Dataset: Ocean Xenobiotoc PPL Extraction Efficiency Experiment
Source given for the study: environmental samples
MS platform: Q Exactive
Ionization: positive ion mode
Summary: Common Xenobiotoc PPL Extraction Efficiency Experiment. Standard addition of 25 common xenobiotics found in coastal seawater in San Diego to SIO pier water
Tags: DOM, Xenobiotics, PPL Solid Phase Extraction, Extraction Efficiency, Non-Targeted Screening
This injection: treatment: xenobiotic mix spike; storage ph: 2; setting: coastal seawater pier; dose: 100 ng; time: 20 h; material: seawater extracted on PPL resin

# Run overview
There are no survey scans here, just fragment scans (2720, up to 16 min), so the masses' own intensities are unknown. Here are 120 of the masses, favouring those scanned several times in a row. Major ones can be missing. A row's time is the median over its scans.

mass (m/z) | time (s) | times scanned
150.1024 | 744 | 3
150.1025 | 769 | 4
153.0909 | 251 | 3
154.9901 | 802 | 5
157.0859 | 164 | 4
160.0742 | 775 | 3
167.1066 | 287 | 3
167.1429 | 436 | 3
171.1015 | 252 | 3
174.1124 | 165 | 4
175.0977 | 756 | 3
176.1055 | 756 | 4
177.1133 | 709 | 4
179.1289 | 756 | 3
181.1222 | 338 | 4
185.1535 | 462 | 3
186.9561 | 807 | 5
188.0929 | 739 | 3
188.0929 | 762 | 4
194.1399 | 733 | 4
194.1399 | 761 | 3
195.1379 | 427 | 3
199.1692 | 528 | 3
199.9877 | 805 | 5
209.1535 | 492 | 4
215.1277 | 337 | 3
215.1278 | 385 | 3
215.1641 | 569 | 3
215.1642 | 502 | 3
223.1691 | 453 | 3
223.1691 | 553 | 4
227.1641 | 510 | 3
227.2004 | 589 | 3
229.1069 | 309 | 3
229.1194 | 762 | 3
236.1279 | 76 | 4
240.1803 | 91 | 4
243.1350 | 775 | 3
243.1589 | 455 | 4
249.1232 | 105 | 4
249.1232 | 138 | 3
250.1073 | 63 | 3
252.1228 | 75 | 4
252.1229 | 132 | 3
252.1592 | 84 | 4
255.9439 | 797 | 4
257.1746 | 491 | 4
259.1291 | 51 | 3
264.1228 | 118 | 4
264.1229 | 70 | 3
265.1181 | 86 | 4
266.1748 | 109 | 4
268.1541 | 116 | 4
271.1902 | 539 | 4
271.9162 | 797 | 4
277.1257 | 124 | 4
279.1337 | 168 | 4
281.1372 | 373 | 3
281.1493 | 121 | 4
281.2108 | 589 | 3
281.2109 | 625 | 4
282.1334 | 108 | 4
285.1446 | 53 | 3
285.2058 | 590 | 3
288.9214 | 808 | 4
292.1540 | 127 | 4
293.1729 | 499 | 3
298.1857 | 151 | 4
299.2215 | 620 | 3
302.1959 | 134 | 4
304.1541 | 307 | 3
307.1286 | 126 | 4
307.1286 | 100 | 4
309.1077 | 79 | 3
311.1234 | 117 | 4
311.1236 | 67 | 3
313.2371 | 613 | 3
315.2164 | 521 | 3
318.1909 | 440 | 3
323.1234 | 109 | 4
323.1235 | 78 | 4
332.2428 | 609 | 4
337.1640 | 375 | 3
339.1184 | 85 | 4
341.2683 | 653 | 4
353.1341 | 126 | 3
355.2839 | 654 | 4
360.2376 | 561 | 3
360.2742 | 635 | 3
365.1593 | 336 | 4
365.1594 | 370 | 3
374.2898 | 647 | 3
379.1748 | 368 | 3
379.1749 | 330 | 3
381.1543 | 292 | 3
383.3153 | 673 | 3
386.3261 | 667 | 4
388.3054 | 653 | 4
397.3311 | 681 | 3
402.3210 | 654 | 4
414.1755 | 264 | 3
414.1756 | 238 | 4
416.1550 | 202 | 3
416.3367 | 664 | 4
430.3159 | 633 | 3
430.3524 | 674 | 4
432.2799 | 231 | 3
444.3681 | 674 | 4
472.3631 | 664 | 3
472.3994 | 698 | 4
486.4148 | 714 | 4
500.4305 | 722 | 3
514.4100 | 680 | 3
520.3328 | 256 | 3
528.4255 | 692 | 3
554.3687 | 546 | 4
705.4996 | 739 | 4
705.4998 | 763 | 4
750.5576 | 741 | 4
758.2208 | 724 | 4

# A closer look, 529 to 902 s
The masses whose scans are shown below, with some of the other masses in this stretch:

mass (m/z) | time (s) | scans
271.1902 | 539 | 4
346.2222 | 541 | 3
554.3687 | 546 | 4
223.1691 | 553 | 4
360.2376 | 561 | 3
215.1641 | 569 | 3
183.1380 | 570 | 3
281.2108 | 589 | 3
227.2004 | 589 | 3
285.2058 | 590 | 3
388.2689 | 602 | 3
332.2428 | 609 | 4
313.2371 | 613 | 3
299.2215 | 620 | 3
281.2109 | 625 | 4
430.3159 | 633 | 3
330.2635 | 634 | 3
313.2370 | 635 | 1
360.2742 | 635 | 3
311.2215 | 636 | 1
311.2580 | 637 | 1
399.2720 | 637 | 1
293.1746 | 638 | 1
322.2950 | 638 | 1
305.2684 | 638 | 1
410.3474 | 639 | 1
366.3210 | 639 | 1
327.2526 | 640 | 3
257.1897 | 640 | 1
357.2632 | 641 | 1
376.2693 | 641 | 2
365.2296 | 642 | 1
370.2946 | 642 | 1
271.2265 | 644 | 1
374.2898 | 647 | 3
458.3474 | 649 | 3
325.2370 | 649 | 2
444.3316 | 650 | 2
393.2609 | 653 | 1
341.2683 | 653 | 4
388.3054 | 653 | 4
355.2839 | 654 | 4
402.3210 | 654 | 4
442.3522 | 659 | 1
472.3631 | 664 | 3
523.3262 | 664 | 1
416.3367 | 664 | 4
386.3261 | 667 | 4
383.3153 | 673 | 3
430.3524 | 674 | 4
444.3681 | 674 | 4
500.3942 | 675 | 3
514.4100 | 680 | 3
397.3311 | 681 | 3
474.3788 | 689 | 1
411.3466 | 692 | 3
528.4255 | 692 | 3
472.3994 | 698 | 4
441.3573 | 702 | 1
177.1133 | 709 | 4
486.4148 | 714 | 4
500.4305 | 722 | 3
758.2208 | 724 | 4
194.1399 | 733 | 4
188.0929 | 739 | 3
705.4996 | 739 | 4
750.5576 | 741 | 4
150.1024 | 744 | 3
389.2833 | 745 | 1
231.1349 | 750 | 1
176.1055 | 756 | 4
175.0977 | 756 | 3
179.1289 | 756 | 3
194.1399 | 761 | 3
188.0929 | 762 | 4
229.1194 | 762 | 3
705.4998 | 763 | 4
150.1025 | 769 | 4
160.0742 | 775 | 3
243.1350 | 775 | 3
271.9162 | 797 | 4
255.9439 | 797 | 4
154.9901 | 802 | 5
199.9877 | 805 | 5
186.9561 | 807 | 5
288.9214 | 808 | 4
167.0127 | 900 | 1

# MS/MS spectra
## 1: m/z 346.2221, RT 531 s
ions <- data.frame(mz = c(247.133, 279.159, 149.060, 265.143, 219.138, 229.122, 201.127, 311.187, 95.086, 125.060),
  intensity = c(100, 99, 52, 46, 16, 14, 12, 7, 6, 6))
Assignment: C17H32NO6+; most likely C17H28O6 as [M+NH4]+. No structure assigned. Confidence 0.99.
Annotated peaks:
  279.159: C16H23O4+
  265.143: C15H21O4+
  247.133: C15H19O3+
  229.122: C15H17O2+
  219.138: C14H19O2+
  201.127: C14H17O+
  149.060: C9H9O2+
  125.060: C7H9O2+
  95.086: C7H11+

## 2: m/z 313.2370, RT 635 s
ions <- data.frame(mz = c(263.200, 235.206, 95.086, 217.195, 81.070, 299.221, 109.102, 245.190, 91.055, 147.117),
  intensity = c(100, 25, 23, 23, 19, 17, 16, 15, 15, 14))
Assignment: A weak lead: FA 17:2;O2 methyl ester, C18H32O4, [M+H]+. Confidence 0.54.
Annotated peaks:
  299.221: C17H31O4+ loss of CH2
  263.200: C17H27O2+
  245.190: C17H25O+
  235.206: C16H27O+ loss of C2H6O3
  217.195: C16H25+
  147.117: C11H15+
  109.102: C8H13+
  95.086: C7H11+
  91.055: C7H7+
  81.070: C6H9+

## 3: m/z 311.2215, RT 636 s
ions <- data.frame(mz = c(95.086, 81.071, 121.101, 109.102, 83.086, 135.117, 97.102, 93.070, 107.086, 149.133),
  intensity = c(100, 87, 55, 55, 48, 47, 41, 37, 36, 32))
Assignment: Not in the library, but it fragments like FA 18:2;O offset by +13.9793 = +O -H2. (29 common, 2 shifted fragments) So [M+H]+ of C18H30O4. Treat the relationship as a lead only.
Annotated peaks:
  149.133: C11H17+
  135.117: C10H15+
  109.102: C8H13+
  107.086: C8H11+
  97.102: C7H13+
  95.086: C7H11+
  93.070: C7H9+
  83.086: C6H11+
  81.071: C6H9+

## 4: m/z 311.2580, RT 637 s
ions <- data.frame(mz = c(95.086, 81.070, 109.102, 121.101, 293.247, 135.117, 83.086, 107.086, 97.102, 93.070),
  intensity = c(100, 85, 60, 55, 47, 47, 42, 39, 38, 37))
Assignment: Ion formula C19H35O3+; adduct and structure open. Confidence 1.00.
Annotated peaks:
  135.117: C10H15+
  109.102: C8H13+
  107.086: C8H11+
  97.102: C7H13+
  95.086: C7H11+
  93.070: C7H9+
  83.086: C6H11+
  81.070: C6H9+

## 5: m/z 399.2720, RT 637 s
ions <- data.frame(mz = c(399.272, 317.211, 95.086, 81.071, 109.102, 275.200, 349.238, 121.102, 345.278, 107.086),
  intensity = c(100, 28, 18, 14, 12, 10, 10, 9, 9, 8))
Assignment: By mass alone: 109.102 C8H13+, 107.086 C8H11+, 95.086 C7H11+.

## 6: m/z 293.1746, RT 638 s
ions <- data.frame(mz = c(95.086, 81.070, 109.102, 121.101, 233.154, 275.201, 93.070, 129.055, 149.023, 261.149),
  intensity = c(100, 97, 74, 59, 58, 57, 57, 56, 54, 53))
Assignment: Ion formula C17H25O4+; adduct and structure open. Confidence 0.99.
Annotated peaks:
  261.149: C16H21O3+ loss of CH4O
  233.154: C15H21O2+ loss of C2H4O2
  149.023: C8H5O3+
  129.055: C6H9O3+
  109.102: C8H13+
  95.086: C7H11+
  93.070: C7H9+
  81.070: C6H9+

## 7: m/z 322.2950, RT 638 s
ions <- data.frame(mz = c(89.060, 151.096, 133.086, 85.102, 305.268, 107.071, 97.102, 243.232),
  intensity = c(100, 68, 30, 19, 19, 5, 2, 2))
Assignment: [M+NH4]+ of C17H36O4; a weak lead is 2-[2-(2-undecoxyethoxy)ethoxy]ethanol, CCCCCCCCCCCOCCOCCOCCO or something close to it. Confidence 0.69. Class: Organooxygen compounds.
Annotated peaks:
  151.096: C6H15O4+
  107.071: C4H11O3+
  85.102: C6H13+

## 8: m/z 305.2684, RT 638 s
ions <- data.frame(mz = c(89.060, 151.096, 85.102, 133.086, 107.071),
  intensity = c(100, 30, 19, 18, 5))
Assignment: Comes out with scan 7, and the two masses fit one molecule, C17H36O4, as [M+NH4]+ there and [M+H]+ here. The ion is then C17H37O4+.
Annotated peaks:
  151.096: C6H15O4+
  107.071: C4H11O3+
  85.102: C6H13+

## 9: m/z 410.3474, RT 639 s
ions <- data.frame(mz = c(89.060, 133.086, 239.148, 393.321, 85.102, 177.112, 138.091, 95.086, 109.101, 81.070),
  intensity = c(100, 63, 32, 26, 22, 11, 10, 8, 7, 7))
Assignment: [M+NH4]+ of C21H44O6; a weak lead is 2-[2-[2-[2-(2-undecoxyethoxy)ethoxy]ethoxy]ethoxy]ethanol, CCCCCCCCCCCOCCOCCOCCOCCOCCO or something close to it. Confidence 0.63. Class: Organooxygen compounds.
Annotated peaks:
  239.148: C10H23O6+
  109.101: C8H13+
  95.086: C7H11+
  85.102: C6H13+
  81.070: C6H9+

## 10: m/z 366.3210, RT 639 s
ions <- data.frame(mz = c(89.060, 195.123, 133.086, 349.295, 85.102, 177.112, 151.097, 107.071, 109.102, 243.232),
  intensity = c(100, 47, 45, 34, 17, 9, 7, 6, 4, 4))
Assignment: C19H44NO5+; most likely C19H40O5 as [M+NH4]+. No structure assigned. Confidence 0.99. Class: Organooxygen compounds.
Annotated peaks:
  195.123: C8H19O5+
  151.097: C6H15O4+
  109.102: C8H13+
  107.071: C4H11O3+
  85.102: C6H13+
Possible structures for C19H40O5 [M+NH4]+ (probability):
  2-[2-[2-(2-undecoxyethoxy)ethoxy]ethoxy]ethanol, CCCCCCCCCCCOCCOCCOCCOCCO: 0.49
  other: 0.51

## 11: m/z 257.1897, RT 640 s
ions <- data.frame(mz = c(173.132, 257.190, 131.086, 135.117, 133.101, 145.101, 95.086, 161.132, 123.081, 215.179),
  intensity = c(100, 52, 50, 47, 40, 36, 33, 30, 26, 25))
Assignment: Ion formula C18H25O+; adduct and structure open. Confidence 1.00.
Annotated peaks:
  257.190: precursor
  215.179: C16H23+ loss of C2H2O
  173.132: C13H17+ loss of C5H8O
  161.132: C12H17+ loss of C6H8O
  145.101: C11H13+
  135.117: C10H15+
  131.086: C10H11+
  95.086: C7H11+

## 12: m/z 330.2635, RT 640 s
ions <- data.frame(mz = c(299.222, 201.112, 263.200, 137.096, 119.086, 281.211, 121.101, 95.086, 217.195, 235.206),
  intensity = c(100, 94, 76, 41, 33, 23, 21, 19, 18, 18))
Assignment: Appears at about the same time as scan 2, and the two masses fit one molecule, C18H32O4, as [M+H]+ there and [M+NH4]+ here. The ion is then C18H36NO4+.
Annotated peaks:
  299.222: C17H31O4+ loss of CH5N
  281.211: C17H29O3+
  263.200: C17H27O2+
  235.206: C16H27O+
  217.195: C16H25+
  201.112: C10H17O4+
  137.096: C9H13O+
  119.086: C9H11+
  95.086: C7H11+

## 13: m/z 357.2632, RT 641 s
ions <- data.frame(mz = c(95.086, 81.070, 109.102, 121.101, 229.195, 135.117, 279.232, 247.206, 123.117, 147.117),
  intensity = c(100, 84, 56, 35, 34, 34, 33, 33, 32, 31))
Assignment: C20H37O5+; most likely C20H36O5 as [M+H]+. No structure assigned. Confidence 0.85.
Annotated peaks:
  279.232: C18H31O2+ loss of C2H6O3
  247.206: C17H27O+
  229.195: C17H25+
  147.117: C11H15+
  135.117: C10H15+
  123.117: C9H15+
  109.102: C8H13+
  95.086: C7H11+
  81.070: C6H9+

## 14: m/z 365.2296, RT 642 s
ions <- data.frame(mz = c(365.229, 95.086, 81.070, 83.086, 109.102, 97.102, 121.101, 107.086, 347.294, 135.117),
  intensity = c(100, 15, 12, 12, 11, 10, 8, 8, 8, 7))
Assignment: Ion formula probably C19H34NaO5+. Another ion of the same compound would help confirm this. Confidence 0.87.
Annotated peaks:
  365.229: precursor
  135.117: C10H15+
  109.102: C8H13+
  107.086: C8H11+
  97.102: C7H13+
  95.086: C7H11+
  83.086: C6H11+
  81.070: C6H9+

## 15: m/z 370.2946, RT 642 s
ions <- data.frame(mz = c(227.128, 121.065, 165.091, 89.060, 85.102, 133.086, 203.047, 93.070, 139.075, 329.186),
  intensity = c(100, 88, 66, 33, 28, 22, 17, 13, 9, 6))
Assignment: C21H40NO4+; most likely C21H36O4 as [M+NH4]+. No structure assigned. Confidence 0.98. Class: Phenol ethers.
Annotated peaks:
  227.128: C12H19O4+
  165.091: C10H13O2+
  139.075: C8H11O2+
  121.065: C8H9O+
  93.070: C7H9+
  85.102: C6H13+
Possible structures for C21H36O4 [M+NH4]+ (probability):
  CCCCCCC(C)(C)c1ccc(OCCOCCOCCO)cc1: 0.29
  other: 0.71

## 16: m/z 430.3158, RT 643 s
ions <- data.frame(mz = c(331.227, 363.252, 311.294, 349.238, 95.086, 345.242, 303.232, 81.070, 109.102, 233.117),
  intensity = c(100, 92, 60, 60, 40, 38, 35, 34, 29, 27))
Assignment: C23H44NO6+; most likely C23H40O6 as [M+NH4]+. No structure assigned. Confidence 0.96.
Annotated peaks:
  349.238: C21H33O4+
  345.242: C22H33O3+
  331.227: C21H31O3+
  311.294: C20H39O2+
  303.232: C20H31O2+
  233.117: C14H17O3+
  109.102: C8H13+
  95.086: C7H11+
  81.070: C6H9+

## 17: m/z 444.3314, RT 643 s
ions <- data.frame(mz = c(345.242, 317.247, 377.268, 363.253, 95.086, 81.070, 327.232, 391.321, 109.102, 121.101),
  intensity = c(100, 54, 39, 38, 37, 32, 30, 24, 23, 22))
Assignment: C24H46NO6+; most likely C24H42O6 as [M+NH4]+. No structure assigned. Confidence 0.97.
Annotated peaks:
  363.253: C22H35O4+
  345.242: C22H33O3+
  317.247: C21H33O2+
  109.102: C8H13+
  95.086: C7H11+
  81.070: C6H9+

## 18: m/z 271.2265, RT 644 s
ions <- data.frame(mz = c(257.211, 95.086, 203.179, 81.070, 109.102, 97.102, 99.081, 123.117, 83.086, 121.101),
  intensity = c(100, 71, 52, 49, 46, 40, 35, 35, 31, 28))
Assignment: Ion formula C16H31O3+; adduct and structure open. Confidence 1.00. Class: Fatty Acyls.
Annotated peaks:
  257.211: C15H29O3+ loss of CH2
  203.179: C15H23+
  123.117: C9H15+
  109.102: C8H13+
  99.081: C6H11O+
  97.102: C7H13+
  95.086: C7H11+
  83.086: C6H11+
  81.070: C6H9+

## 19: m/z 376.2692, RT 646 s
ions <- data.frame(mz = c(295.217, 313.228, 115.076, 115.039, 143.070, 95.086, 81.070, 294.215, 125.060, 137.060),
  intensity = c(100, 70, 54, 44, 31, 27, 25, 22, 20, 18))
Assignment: Ion formula probably C19H38NO6+. Confidence 0.82.
Annotated peaks:
  143.070: C7H11O3+
  137.060: C8H9O2+
  125.060: C7H9O2+
  115.076: C6H11O2+
  115.039: C5H7O3+
  95.086: C7H11+
  81.070: C6H9+

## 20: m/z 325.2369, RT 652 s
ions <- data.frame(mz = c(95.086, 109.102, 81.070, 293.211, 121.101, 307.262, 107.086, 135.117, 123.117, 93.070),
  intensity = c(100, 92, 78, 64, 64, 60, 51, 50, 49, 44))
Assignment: Ion formula C19H33O4+; adduct and structure open. This scan alone may not settle the call. Confidence 0.92.
Annotated peaks:
  293.211: C18H29O3+ loss of CH4O
  135.117: C10H15+
  123.117: C9H15+
  109.102: C8H13+
  107.086: C8H11+
  95.086: C7H11+
  93.070: C7H9+
  81.070: C6H9+

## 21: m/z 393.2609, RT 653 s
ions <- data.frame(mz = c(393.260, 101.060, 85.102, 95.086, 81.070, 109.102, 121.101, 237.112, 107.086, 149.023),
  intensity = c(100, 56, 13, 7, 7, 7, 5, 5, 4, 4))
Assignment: By mass alone: 109.102 C8H13+, 107.086 C8H11+, 101.060 C5H9O2+, 95.086 C7H11+, 85.102 C6H13+, 81.070 C6H9+. Tentative formulas, best first: C21H38NaO5+, score 0.10.

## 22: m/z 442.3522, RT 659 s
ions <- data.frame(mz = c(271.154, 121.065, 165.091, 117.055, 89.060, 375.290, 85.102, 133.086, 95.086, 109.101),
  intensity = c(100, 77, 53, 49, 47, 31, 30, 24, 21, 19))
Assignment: C25H48NO5+; most likely C25H44O5 as [M+NH4]+. No structure assigned. Confidence 0.83.
Annotated peaks:
  375.290: C24H39O3+
  271.154: C14H23O5+
  165.091: C10H13O2+
  121.065: C8H9O+
  117.055: C5H9O3+
  109.101: C8H13+
  95.086: C7H11+
  85.102: C6H13+

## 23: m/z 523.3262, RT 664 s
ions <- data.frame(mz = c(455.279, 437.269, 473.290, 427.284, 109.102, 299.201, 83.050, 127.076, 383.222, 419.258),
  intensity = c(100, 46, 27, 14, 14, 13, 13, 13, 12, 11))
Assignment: C29H47O8+; most likely C29H46O8 as [M+H]+. No structure assigned. Confidence 0.89.
Annotated peaks:
  473.290: C28H41O6+
  455.279: C28H39O5+
  437.269: C28H37O4+
  419.258: C28H35O3+
  299.201: C20H27O2+
  127.076: C7H11O2+
  109.102: C8H13+
  83.050: C5H7O+

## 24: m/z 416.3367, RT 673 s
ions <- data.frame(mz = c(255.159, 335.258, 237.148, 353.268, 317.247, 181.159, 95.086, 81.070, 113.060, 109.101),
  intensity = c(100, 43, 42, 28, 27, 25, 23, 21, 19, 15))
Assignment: C23H46NO5+; most likely C23H42O5 as [M+NH4]+. No structure assigned. This scan alone may not settle the call. Confidence 0.93.
Annotated peaks:
  353.268: C21H37O4+
  335.258: C21H35O3+
  181.159: C12H21O+
  113.060: C6H9O2+
  109.101: C8H13+
  95.086: C7H11+
  81.070: C6H9+

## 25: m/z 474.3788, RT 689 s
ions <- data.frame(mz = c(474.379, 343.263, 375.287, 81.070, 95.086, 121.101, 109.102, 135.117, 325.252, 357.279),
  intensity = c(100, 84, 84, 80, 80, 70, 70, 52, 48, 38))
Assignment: By mass alone: 135.117 C10H15+, 109.102 C8H13+, 95.086 C7H11+, 81.070 C6H9+.

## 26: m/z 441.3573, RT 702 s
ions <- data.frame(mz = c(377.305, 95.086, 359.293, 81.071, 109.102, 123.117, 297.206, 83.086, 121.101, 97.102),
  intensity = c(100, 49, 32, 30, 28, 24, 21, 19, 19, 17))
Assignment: C26H49O5+; most likely C26H48O5 as [M+H]+. No structure assigned. Confidence 0.93.
Annotated peaks:
  297.206: C17H29O4+
  123.117: C9H15+
  109.102: C8H13+
  97.102: C7H13+
  95.086: C7H11+
  83.086: C6H11+
  81.071: C6H9+

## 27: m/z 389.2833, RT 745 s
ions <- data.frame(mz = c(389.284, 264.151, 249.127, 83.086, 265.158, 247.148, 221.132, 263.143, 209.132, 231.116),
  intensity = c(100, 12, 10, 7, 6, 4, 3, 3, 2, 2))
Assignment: C28H37O+; most likely C28H36O as [M+H]+. No structure assigned. Confidence 0.87.
Annotated peaks:
  389.284: precursor
  265.158: C19H21O+
  264.151: C19H20O+•
  263.143: C19H19O+
  249.127: C18H17O+
  247.148: C19H19+
  231.116: C18H15+
  209.132: C16H17+
  83.086: C6H11+
Possible structures (probability):
  CC(C)C(C)C=CC(C)C1CC=C2C3=C(C=CC21C)C1(C)CCC(=O)C=C1C=C3 as [M+H]+ (in silico): 0.14
  Colletosterol A, CC(C)C(C)C=CC(C)C1CC(=O)C2=C3C=CC4=CC(O)CCC4(C)C3(O)CCC21C as [M+H-2H2O]+: 0.03
  other: 0.83

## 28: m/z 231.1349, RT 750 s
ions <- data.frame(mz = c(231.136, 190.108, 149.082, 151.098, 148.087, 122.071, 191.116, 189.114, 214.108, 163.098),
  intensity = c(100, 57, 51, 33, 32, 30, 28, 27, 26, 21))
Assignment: Ion formula probably C11H15N6+. Confidence 0.57.
Annotated peaks:
  231.136: precursor
  214.108: C11H12N5+ loss of NH3
  191.116: C9H13N5+•
  190.108: C9H12N5+ loss of C2H3N
  189.114: C10H13N4+ loss of CH2N2
  163.098: C8H11N4+ loss of C3H4N2
  151.098: C7H11N4+ loss of C4H4N2
  149.082: C7H9N4+ loss of C4H6N2
  148.087: C8H10N3+ loss of C3H5N3
  122.071: C6H8N3+

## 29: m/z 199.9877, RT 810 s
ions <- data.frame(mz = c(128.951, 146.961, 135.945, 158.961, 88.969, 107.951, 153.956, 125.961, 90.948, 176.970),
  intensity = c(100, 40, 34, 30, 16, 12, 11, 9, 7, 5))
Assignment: Likely inorganic or metal-containing ion. Confidence 0.80.

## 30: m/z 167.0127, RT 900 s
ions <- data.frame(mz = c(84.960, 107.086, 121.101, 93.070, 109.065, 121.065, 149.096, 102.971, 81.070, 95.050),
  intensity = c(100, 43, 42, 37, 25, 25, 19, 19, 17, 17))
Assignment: Likely inorganic or metal-containing ion. This scan alone may not settle the call. Confidence 0.78.

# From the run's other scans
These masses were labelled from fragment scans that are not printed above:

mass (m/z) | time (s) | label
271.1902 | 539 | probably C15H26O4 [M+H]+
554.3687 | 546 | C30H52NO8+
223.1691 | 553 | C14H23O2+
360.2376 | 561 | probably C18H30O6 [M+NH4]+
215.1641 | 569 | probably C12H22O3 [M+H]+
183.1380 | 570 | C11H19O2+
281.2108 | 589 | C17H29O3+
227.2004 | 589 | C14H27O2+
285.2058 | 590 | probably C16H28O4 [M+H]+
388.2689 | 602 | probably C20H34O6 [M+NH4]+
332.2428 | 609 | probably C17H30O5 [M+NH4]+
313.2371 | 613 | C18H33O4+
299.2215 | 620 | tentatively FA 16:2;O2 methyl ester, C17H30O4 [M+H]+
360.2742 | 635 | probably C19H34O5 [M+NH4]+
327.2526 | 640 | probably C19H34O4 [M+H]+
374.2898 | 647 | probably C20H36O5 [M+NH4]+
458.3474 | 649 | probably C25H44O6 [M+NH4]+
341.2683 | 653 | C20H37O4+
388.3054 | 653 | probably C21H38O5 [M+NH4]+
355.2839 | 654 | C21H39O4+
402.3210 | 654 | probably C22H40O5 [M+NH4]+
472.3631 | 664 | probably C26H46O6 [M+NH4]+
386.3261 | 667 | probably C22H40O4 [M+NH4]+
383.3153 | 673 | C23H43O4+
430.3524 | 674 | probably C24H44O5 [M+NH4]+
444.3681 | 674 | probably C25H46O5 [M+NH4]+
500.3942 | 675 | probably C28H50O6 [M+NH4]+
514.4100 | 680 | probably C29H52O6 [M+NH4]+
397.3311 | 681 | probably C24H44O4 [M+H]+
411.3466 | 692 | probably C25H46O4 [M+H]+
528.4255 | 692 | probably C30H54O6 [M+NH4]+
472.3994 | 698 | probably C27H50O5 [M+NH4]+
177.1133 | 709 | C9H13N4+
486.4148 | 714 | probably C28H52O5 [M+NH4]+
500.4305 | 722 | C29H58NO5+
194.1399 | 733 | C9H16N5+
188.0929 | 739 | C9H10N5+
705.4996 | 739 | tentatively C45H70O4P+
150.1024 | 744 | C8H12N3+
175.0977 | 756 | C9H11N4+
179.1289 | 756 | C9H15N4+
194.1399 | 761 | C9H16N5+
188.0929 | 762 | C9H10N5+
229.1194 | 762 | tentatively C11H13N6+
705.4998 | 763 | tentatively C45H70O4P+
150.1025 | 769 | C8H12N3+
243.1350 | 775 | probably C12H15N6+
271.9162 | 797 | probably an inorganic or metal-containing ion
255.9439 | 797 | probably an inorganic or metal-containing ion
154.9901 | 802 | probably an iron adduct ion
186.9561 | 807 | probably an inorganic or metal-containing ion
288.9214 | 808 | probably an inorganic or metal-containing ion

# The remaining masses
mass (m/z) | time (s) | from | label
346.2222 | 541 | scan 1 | probably C17H28O6 [M+NH4]+
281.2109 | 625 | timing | probably [M+H-H2O]+ of the molecule that gives 299.2215 (tentatively FA 16:2;O2 methyl ester)
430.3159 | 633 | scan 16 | probably C23H40O6 [M+NH4]+
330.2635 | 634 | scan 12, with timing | probably [M+NH4]+ of the molecule that gives 313.2370 (tentatively FA 17:2;O2 methyl ester)
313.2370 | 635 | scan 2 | tentatively FA 17:2;O2 methyl ester, C18H32O4 [M+H]+
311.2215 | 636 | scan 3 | probably C18H30O4 [M+H]+
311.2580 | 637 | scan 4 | C19H35O3+
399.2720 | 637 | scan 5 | no label
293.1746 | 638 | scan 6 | C17H25O4+
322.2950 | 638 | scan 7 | tentatively 2-[2-(2-undecoxyethoxy)ethoxy]ethanol or an isomer, C17H36O4 [M+NH4]+, usually a lab contaminant
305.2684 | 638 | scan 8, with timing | probably [M+H]+ of the molecule that gives 322.2950 (tentatively 2-[2-(2-undecoxyethoxy)ethoxy]ethanol or an isomer), usually a lab contaminant
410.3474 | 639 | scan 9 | tentatively 2-[2-[2-[2-(2-undecoxyethoxy)ethoxy]ethoxy]ethoxy]ethanol or an isomer, C21H44O6 [M+NH4]+, usually a lab contaminant
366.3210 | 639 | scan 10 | probably C19H40O5 [M+NH4]+
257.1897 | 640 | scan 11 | C18H25O+
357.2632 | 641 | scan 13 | probably C20H36O5 [M+H]+
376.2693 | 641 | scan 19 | tentatively C19H38NO6+
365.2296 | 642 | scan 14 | tentatively C19H34NaO5+
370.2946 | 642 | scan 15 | probably C21H36O4 [M+NH4]+
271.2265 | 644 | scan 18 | C16H31O3+
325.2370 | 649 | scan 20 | probably C19H33O4+
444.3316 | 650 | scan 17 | probably C24H42O6 [M+NH4]+
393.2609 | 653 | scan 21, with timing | probably [M+Na]+ of the molecule that gives 388.3054 (C21H38O5)
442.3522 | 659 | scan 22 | probably C25H44O5 [M+NH4]+
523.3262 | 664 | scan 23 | probably C29H46O8 [M+H]+
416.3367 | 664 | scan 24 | probably C23H42O5 [M+NH4]+
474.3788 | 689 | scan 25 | no label
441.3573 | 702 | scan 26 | probably C26H48O5 [M+H]+
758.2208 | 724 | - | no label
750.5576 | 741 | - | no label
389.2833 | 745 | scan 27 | probably C28H36O [M+H]+
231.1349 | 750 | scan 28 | tentatively C11H15N6+
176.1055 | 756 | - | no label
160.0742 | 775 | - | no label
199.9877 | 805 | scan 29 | probably an inorganic or metal-containing ion
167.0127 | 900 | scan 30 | probably an inorganic or metal-containing ion

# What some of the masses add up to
- At 620 s, 2 masses probably come from one molecule, tentatively FA 16:2;O2 methyl ester (C17H30O4): 299.2215 [M+H]+ and 281.2109 [M+H-H2O]+.
- At 635 s, 2 masses probably come from one molecule, tentatively FA 17:2;O2 methyl ester (C18H32O4): 313.2370 [M+H]+ and 330.2635 [M+NH4]+.
- At 638 s, 2 masses probably come from one molecule, tentatively 2-[2-(2-undecoxyethoxy)ethoxy]ethanol or an isomer (C17H36O4), usually a lab contaminant: 322.2950 [M+NH4]+ and 305.2684 [M+H]+.
- At 653 s, 2 masses probably come from one molecule, C21H38O5: 388.3054 [M+NH4]+ and 393.2609 [M+Na]+.